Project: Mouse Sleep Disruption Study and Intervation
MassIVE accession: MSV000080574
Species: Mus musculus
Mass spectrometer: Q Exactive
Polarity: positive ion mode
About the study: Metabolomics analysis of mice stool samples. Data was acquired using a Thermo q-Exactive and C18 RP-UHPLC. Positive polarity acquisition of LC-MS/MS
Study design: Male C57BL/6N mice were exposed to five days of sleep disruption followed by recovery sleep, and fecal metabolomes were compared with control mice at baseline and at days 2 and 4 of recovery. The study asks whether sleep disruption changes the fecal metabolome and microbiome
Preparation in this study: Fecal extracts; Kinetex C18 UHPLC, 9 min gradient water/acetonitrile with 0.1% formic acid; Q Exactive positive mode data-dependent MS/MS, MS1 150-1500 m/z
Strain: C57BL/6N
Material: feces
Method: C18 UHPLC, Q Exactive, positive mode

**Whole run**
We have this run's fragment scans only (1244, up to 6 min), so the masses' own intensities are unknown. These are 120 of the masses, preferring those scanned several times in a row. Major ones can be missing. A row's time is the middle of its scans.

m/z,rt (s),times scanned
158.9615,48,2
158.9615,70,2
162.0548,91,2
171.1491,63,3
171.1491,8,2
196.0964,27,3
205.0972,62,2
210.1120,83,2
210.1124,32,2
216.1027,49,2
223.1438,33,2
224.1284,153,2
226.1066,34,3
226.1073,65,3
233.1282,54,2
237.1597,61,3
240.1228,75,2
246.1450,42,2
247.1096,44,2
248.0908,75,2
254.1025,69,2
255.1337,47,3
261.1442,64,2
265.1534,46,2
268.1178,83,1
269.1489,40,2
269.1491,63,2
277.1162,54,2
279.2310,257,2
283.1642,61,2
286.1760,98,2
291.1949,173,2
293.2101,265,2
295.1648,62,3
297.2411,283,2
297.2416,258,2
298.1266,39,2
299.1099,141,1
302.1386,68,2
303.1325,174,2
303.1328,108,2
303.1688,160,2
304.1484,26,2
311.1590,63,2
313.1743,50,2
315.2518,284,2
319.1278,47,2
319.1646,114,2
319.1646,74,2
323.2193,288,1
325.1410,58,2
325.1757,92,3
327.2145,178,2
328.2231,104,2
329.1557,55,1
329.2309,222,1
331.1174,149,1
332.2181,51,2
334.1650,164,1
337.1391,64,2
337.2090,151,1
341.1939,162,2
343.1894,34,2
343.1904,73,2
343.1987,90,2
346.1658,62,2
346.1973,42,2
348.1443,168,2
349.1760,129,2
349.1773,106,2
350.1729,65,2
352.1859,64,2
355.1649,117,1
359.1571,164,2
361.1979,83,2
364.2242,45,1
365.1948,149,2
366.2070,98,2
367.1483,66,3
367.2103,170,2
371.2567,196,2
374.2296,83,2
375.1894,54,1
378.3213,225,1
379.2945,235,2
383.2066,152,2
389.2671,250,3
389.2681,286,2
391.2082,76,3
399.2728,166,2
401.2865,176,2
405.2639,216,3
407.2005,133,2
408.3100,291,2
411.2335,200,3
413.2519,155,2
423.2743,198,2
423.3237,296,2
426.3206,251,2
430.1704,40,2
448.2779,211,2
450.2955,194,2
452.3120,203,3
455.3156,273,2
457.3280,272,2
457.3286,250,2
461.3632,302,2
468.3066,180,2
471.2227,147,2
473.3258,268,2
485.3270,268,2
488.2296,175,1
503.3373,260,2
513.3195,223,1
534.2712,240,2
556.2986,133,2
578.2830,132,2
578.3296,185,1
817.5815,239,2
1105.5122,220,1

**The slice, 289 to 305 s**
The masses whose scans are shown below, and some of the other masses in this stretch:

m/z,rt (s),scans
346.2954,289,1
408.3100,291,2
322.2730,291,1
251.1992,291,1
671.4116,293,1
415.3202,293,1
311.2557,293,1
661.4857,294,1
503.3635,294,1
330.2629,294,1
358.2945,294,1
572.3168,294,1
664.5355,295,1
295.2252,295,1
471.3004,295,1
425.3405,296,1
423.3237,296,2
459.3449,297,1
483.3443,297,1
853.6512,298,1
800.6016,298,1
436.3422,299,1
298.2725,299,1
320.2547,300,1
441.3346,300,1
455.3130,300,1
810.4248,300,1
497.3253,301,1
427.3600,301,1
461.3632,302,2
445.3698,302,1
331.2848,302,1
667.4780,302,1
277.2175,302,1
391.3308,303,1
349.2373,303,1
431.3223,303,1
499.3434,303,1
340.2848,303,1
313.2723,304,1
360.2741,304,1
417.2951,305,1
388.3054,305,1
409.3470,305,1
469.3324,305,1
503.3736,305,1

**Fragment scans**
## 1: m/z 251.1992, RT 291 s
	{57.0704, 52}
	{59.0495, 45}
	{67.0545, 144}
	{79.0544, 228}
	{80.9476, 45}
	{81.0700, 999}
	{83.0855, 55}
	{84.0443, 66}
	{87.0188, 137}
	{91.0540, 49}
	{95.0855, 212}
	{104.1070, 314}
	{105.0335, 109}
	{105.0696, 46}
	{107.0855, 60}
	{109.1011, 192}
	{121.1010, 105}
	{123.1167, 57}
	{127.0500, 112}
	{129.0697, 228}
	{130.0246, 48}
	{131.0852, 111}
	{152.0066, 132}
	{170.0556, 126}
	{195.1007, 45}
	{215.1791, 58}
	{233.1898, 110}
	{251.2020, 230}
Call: Losses from the precursor: H2O to 233.1898. Fragment formulas: 81.0700 C6H9+, 79.0544 C6H7+. Best ion formula, uncertain: C16H27O2+.

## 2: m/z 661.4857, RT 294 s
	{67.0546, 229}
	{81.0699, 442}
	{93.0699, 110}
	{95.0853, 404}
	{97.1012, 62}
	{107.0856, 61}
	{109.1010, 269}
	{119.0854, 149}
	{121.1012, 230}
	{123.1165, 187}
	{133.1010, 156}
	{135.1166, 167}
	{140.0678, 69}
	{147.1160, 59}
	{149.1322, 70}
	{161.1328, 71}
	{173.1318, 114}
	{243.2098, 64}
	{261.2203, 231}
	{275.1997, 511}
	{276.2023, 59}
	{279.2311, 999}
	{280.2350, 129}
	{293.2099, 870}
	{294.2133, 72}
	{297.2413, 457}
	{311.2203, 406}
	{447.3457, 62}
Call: By mass alone: 121.1012 C9H13+, 109.1010 C8H13+, 95.0853 C7H11+, 81.0699 C6H9+, 67.0546 C5H7+. Candidate ion formulas, none certain: C36H69O10+ 0.42; C43H65O5+ 0.08.

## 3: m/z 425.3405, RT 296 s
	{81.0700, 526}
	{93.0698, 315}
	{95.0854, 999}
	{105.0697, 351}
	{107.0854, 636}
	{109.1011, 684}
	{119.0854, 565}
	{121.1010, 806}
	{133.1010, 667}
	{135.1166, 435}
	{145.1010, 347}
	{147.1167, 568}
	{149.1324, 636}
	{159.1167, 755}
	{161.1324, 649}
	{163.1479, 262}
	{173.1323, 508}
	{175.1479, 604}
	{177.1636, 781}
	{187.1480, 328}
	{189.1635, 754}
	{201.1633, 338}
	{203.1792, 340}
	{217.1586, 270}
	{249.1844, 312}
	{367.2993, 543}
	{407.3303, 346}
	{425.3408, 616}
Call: Losses from the precursor: H2O to 407.3303. By mass alone: 159.1167 C12H15+, 133.1010 C10H13+, 121.1010 C9H13+, 109.1011 C8H13+, 95.0854 C7H11+.

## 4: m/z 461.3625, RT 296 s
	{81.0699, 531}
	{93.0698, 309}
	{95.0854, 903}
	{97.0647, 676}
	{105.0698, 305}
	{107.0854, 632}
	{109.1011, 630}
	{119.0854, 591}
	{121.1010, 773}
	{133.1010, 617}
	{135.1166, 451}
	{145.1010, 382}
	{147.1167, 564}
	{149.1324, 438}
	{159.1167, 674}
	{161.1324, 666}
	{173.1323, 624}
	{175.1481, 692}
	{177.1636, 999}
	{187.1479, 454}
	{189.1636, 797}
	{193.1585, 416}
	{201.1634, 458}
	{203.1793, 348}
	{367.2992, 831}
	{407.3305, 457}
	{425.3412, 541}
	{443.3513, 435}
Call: Assigned ions: 367.2992 C26H39O+, 177.1636 C13H21+, 95.0854 C7H11+. Ion C29H49O4+, likely [M+H]+ of C29H48O4; structure open.

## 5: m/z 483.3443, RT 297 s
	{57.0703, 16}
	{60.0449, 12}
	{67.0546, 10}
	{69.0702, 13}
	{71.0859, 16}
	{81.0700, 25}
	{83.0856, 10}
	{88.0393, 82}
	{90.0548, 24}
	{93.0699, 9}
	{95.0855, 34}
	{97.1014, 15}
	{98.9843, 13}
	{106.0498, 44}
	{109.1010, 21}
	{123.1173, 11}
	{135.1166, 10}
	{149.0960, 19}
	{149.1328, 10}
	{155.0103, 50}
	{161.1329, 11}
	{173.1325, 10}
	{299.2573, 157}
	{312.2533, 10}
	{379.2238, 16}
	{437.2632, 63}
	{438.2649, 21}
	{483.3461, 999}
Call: Appears at about the same time as scan 4, and the two masses fit one molecule, C29H48O4, as [M+H]+ there and [M+Na]+ here. That would make the ion C29H48NaO4+.

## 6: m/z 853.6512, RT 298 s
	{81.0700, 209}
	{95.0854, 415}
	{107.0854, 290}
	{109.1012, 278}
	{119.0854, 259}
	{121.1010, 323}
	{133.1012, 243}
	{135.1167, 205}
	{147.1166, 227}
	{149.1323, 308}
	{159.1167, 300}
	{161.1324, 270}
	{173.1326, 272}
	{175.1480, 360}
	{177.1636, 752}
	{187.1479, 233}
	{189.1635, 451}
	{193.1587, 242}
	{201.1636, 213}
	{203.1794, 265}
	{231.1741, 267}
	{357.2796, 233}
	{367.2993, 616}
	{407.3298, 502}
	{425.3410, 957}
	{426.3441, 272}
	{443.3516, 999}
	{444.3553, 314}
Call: By mass alone: 159.1167 C12H15+, 149.1323 C11H17+, 121.1010 C9H13+, 107.0854 C8H11+, 95.0854 C7H11+.

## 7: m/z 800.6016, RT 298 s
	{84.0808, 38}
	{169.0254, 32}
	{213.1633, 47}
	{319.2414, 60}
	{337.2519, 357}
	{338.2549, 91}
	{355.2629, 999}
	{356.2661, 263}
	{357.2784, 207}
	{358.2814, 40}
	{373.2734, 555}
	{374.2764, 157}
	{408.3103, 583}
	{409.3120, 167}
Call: Best ion formula, uncertain: C48H82NO8+. Another ion of the same compound would help confirm this.

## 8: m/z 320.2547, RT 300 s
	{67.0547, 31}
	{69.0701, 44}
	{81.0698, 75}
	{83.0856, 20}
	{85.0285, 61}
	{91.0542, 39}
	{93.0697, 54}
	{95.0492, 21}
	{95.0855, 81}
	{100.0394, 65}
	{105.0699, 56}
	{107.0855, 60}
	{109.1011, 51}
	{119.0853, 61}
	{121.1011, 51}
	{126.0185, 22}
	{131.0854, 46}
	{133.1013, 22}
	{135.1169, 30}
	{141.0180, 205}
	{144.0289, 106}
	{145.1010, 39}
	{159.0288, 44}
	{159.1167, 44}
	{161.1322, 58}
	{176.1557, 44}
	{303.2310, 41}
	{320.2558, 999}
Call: By mass alone: 119.0853 C9H11+, 100.0394 C4H6NO2+, 95.0855 C7H11+, 85.0285 C4H5O2+, 81.0698 C6H9+.

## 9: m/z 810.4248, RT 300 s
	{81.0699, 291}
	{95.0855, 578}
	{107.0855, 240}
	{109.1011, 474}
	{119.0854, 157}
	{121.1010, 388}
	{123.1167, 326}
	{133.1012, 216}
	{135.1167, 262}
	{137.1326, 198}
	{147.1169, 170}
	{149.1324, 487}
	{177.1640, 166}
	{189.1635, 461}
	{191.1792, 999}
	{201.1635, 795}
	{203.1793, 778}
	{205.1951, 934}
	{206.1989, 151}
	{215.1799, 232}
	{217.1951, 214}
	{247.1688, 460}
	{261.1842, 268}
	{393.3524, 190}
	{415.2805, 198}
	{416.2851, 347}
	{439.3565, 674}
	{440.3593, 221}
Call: Fragment formulas: 205.1951 C15H25+, 203.1793 C15H23+, 201.1635 C15H21+, 191.1792 C14H23+. Ion C41H64NO15+, likely [M+NH4]+ of C41H60O15; structure open.
Possible structures for C41H60O15 [M+NH4]+ (probability): Betavulgaroside II, CC1(C)CCC2(C(=O)O)CCC3(C)C(=CCC4C5(C)CCC(OC6OC(C(=O)O)C7OC(O)(C(=O)O)C(OCC(=O)O)OC7C6O)C(C)(C)C5CCC43C)C2C1: 19%; CC1(C)CCC2(C(=O)OC3OC(C(=O)O)C(O)C(O)C3O)CCC3(C)C(=CCC4C5(C)CCC(OC6OC(C(=O)O)C(=O)OC6O)C(C)(C)C5CCC43C)C2C1 (in silico): 4%; none of these: 77%

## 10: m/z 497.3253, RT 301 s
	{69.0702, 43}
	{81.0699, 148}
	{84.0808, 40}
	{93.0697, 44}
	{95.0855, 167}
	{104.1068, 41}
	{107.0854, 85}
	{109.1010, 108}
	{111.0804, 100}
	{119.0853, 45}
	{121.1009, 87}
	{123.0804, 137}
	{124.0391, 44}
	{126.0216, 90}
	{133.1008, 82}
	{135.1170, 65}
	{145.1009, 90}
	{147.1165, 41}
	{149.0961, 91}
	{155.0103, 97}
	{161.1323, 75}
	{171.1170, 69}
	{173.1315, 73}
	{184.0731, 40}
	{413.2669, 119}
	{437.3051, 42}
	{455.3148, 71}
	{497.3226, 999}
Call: Losses from the precursor: C2H2O to 455.3148, C2H4O2 to 437.3051. By mass alone: 145.1009 C11H13+, 121.1009 C9H13+, 109.1010 C8H13+, 95.0855 C7H11+, 81.0699 C6H9+.

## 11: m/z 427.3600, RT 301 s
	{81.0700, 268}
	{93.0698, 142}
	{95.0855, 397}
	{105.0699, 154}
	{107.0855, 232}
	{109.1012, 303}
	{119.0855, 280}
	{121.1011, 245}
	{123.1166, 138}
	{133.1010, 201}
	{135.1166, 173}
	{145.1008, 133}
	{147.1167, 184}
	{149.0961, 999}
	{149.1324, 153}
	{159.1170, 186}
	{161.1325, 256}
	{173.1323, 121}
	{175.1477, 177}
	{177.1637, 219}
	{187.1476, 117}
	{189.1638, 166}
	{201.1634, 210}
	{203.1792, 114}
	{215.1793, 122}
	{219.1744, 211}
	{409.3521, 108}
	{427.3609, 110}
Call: Assigned product ions: 161.1325 C12H17+, 149.0961 C10H13O+, 119.0855 C9H11+, 109.1012 C8H13+, 95.0855 C7H11+, 81.0700 C6H9+. The ion is C29H47O2+. Class: Prenol lipids.

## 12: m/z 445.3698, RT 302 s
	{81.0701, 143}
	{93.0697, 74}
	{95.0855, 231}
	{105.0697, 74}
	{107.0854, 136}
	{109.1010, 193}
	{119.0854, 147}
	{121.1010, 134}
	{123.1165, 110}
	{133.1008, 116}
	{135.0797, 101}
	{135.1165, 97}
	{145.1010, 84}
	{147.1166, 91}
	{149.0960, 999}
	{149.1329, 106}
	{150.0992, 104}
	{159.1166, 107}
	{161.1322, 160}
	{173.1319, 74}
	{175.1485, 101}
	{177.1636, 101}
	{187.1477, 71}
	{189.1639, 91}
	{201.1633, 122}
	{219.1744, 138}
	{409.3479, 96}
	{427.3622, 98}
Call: Best ion formula, uncertain: C29H49O3+. Another ion of the same compound would help confirm this.

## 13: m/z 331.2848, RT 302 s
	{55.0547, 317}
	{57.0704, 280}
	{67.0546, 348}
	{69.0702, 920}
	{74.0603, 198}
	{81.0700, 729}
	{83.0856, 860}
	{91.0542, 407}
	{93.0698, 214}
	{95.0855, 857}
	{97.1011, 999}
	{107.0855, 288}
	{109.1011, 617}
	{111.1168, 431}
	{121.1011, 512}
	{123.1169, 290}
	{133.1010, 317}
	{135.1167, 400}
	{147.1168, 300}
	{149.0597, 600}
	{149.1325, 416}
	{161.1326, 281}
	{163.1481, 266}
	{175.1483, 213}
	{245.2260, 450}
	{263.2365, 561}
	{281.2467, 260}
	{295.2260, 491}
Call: Assigned product ions: 109.1011 C8H13+, 97.1011 C7H13+, 95.0855 C7H11+, 83.0856 C6H11+, 81.0700 C6H9+, 69.0702 C5H9+. Ion C19H39O4+, likely [M+H]+ of C19H38O4; structure open.
Possible structures for C19H38O4 [M+H]+ (probability): methyl 9,18-dihydroxyoctadecanoate, COC(=O)CCCCCCCC(O)CCCCCCCCCO: 18%; methyl 10,18-dihydroxyoctadecanoate, COC(=O)CCCCCCCCC(O)CCCCCCCCO: 16%; methyl 9,10-dihydroxyoctadecanoate, CCCCCCCCC(O)C(O)CCCCCCCC(=O)OC: 4%; none of these: 62%

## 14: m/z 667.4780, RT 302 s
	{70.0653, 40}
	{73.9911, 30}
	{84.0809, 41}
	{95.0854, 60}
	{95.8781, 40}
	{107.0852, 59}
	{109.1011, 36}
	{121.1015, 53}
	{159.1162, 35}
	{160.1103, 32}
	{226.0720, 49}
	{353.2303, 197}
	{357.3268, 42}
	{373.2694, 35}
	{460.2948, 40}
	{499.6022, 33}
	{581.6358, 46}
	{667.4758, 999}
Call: By mass alone: 121.1015 C9H13+, 107.0852 C8H11+, 95.0854 C7H11+, 84.0809 C5H10N+, 70.0653 C4H8N+. Commonly read as 84.0809 (lysine or pipecolate immonium), 70.0653 (proline immonium), though other structures fit.

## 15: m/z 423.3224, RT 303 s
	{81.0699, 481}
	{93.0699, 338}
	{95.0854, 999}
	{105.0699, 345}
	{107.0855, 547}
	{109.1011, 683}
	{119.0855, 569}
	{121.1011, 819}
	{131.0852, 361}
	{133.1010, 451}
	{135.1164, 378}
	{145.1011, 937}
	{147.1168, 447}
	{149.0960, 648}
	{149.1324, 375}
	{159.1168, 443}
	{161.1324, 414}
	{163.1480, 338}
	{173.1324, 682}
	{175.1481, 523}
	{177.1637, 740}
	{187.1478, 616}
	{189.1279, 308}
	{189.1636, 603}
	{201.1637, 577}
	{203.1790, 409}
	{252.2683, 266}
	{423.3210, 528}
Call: By mass alone: 173.1324 C13H17+, 145.1011 C11H13+, 121.1011 C9H13+, 109.1011 C8H13+, 95.0854 C7H11+. Candidate ion formulas, none certain: C29H43O2+ 0.26; C24H43N2O4+ 0.25; C22H48O5P+ 0.08.

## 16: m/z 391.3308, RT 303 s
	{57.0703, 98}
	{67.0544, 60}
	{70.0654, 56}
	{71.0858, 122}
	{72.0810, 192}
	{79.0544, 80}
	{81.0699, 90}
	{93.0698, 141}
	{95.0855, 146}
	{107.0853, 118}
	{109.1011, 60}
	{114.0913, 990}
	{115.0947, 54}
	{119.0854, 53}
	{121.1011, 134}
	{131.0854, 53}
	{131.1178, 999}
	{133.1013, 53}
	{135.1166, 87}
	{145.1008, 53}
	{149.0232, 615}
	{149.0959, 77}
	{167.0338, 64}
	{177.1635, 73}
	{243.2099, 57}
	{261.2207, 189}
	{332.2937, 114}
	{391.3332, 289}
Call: Fragments: 131.1178 C6H15N2O+, 114.0913 C6H12NO+. Ion C24H43N2O2+, likely [M+H]+ of C24H42N2O2; structure open.

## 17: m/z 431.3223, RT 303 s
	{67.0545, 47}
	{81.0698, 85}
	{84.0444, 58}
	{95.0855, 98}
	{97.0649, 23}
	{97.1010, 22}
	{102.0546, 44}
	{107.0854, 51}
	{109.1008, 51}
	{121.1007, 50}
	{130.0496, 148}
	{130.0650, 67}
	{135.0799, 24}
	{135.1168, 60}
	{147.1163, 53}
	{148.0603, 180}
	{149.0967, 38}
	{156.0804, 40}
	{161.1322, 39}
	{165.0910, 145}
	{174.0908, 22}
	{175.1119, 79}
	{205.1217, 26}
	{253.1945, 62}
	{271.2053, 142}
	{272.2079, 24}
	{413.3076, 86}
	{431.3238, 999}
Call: By mass alone: 135.1168 C10H15+, 130.0650 C9H8N+, 130.0496 C5H8NO3+, 95.0855 C7H11+, 81.0698 C6H9+. Commonly read as 130.0650 (indole methylene), though other structures fit.

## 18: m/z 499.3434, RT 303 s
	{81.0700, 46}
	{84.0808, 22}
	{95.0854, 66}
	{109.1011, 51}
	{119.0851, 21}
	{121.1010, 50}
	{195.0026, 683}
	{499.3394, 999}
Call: Best ion formula, uncertain: C31H47O5+. This scan alone may not settle the call.

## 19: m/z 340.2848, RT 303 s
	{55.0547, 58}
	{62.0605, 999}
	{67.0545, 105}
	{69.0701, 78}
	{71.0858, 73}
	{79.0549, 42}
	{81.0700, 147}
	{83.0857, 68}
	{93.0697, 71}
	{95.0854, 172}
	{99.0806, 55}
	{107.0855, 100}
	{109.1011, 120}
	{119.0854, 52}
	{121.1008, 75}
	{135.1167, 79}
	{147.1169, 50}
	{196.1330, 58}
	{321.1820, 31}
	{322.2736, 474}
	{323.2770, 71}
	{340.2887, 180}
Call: Losses from the precursor: H2O to 322.2736. Fragments: 322.2736 C20H36NO2+, 62.0605 C2H8NO+. Ion C20H38NO3+, likely [M+H]+ of C20H37NO3; structure open.

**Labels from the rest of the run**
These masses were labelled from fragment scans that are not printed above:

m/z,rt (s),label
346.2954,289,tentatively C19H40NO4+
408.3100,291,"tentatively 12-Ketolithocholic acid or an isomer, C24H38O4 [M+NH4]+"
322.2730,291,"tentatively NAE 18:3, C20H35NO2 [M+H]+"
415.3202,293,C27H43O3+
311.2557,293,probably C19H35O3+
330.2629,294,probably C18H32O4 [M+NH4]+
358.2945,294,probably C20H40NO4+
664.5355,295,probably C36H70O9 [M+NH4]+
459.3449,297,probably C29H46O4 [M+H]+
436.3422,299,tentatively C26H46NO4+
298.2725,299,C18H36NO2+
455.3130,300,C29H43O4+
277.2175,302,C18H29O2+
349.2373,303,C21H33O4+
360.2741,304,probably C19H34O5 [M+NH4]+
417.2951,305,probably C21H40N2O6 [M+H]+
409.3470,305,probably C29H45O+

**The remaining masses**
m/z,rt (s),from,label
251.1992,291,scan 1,tentatively C16H27O2+
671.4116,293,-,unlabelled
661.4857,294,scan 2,unlabelled
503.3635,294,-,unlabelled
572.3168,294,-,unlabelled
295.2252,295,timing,probably [M+H-H2O]+ of the molecule that gives 330.2629 (C18H32O4)
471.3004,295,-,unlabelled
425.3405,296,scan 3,unlabelled
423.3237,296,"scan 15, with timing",probably [M+H-2H2O]+ of the molecule that gives 459.3449 (C29H46O4)
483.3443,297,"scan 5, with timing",probably [M+Na]+ of the molecule that gives 461.3632 (C29H48O4)
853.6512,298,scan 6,unlabelled
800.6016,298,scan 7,tentatively C48H82NO8+
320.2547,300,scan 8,unlabelled
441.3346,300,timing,probably [M+H-H2O]+ of the molecule that gives 459.3449 (C29H46O4)
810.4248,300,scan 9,probably C41H60O15 [M+NH4]+
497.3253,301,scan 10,unlabelled
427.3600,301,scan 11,C29H47O2+
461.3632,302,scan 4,probably C29H48O4 [M+H]+
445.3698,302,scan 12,tentatively C29H49O3+
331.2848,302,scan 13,probably C19H38O4 [M+H]+
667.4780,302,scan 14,unlabelled
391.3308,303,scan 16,probably C24H42N2O2 [M+H]+
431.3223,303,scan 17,unlabelled
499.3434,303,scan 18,tentatively C31H47O5+
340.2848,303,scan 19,probably C20H37NO3 [M+H]+
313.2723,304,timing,probably [M+H-H2O]+ of the molecule that gives 331.2848 (C19H38O4)
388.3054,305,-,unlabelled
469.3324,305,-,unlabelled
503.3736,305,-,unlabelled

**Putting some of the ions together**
- At 294 s, 2 masses probably come from one molecule, C18H32O4: 330.2629 [M+NH4]+ and 295.2252 [M+H-H2O]+.
- At 297 s, 3 masses probably come from one molecule, C29H46O4: 459.3449 [M+H]+, 441.3346 [M+H-H2O]+ and 423.3237 [M+H-2H2O]+.
- At 302 s, 2 masses probably come from one molecule, C29H48O4: 461.3632 [M+H]+ and 483.3443 [M+Na]+.
- At 302 s, 2 masses probably come from one molecule, C19H38O4: 331.2848 [M+H]+ and 313.2723 [M+H-H2O]+.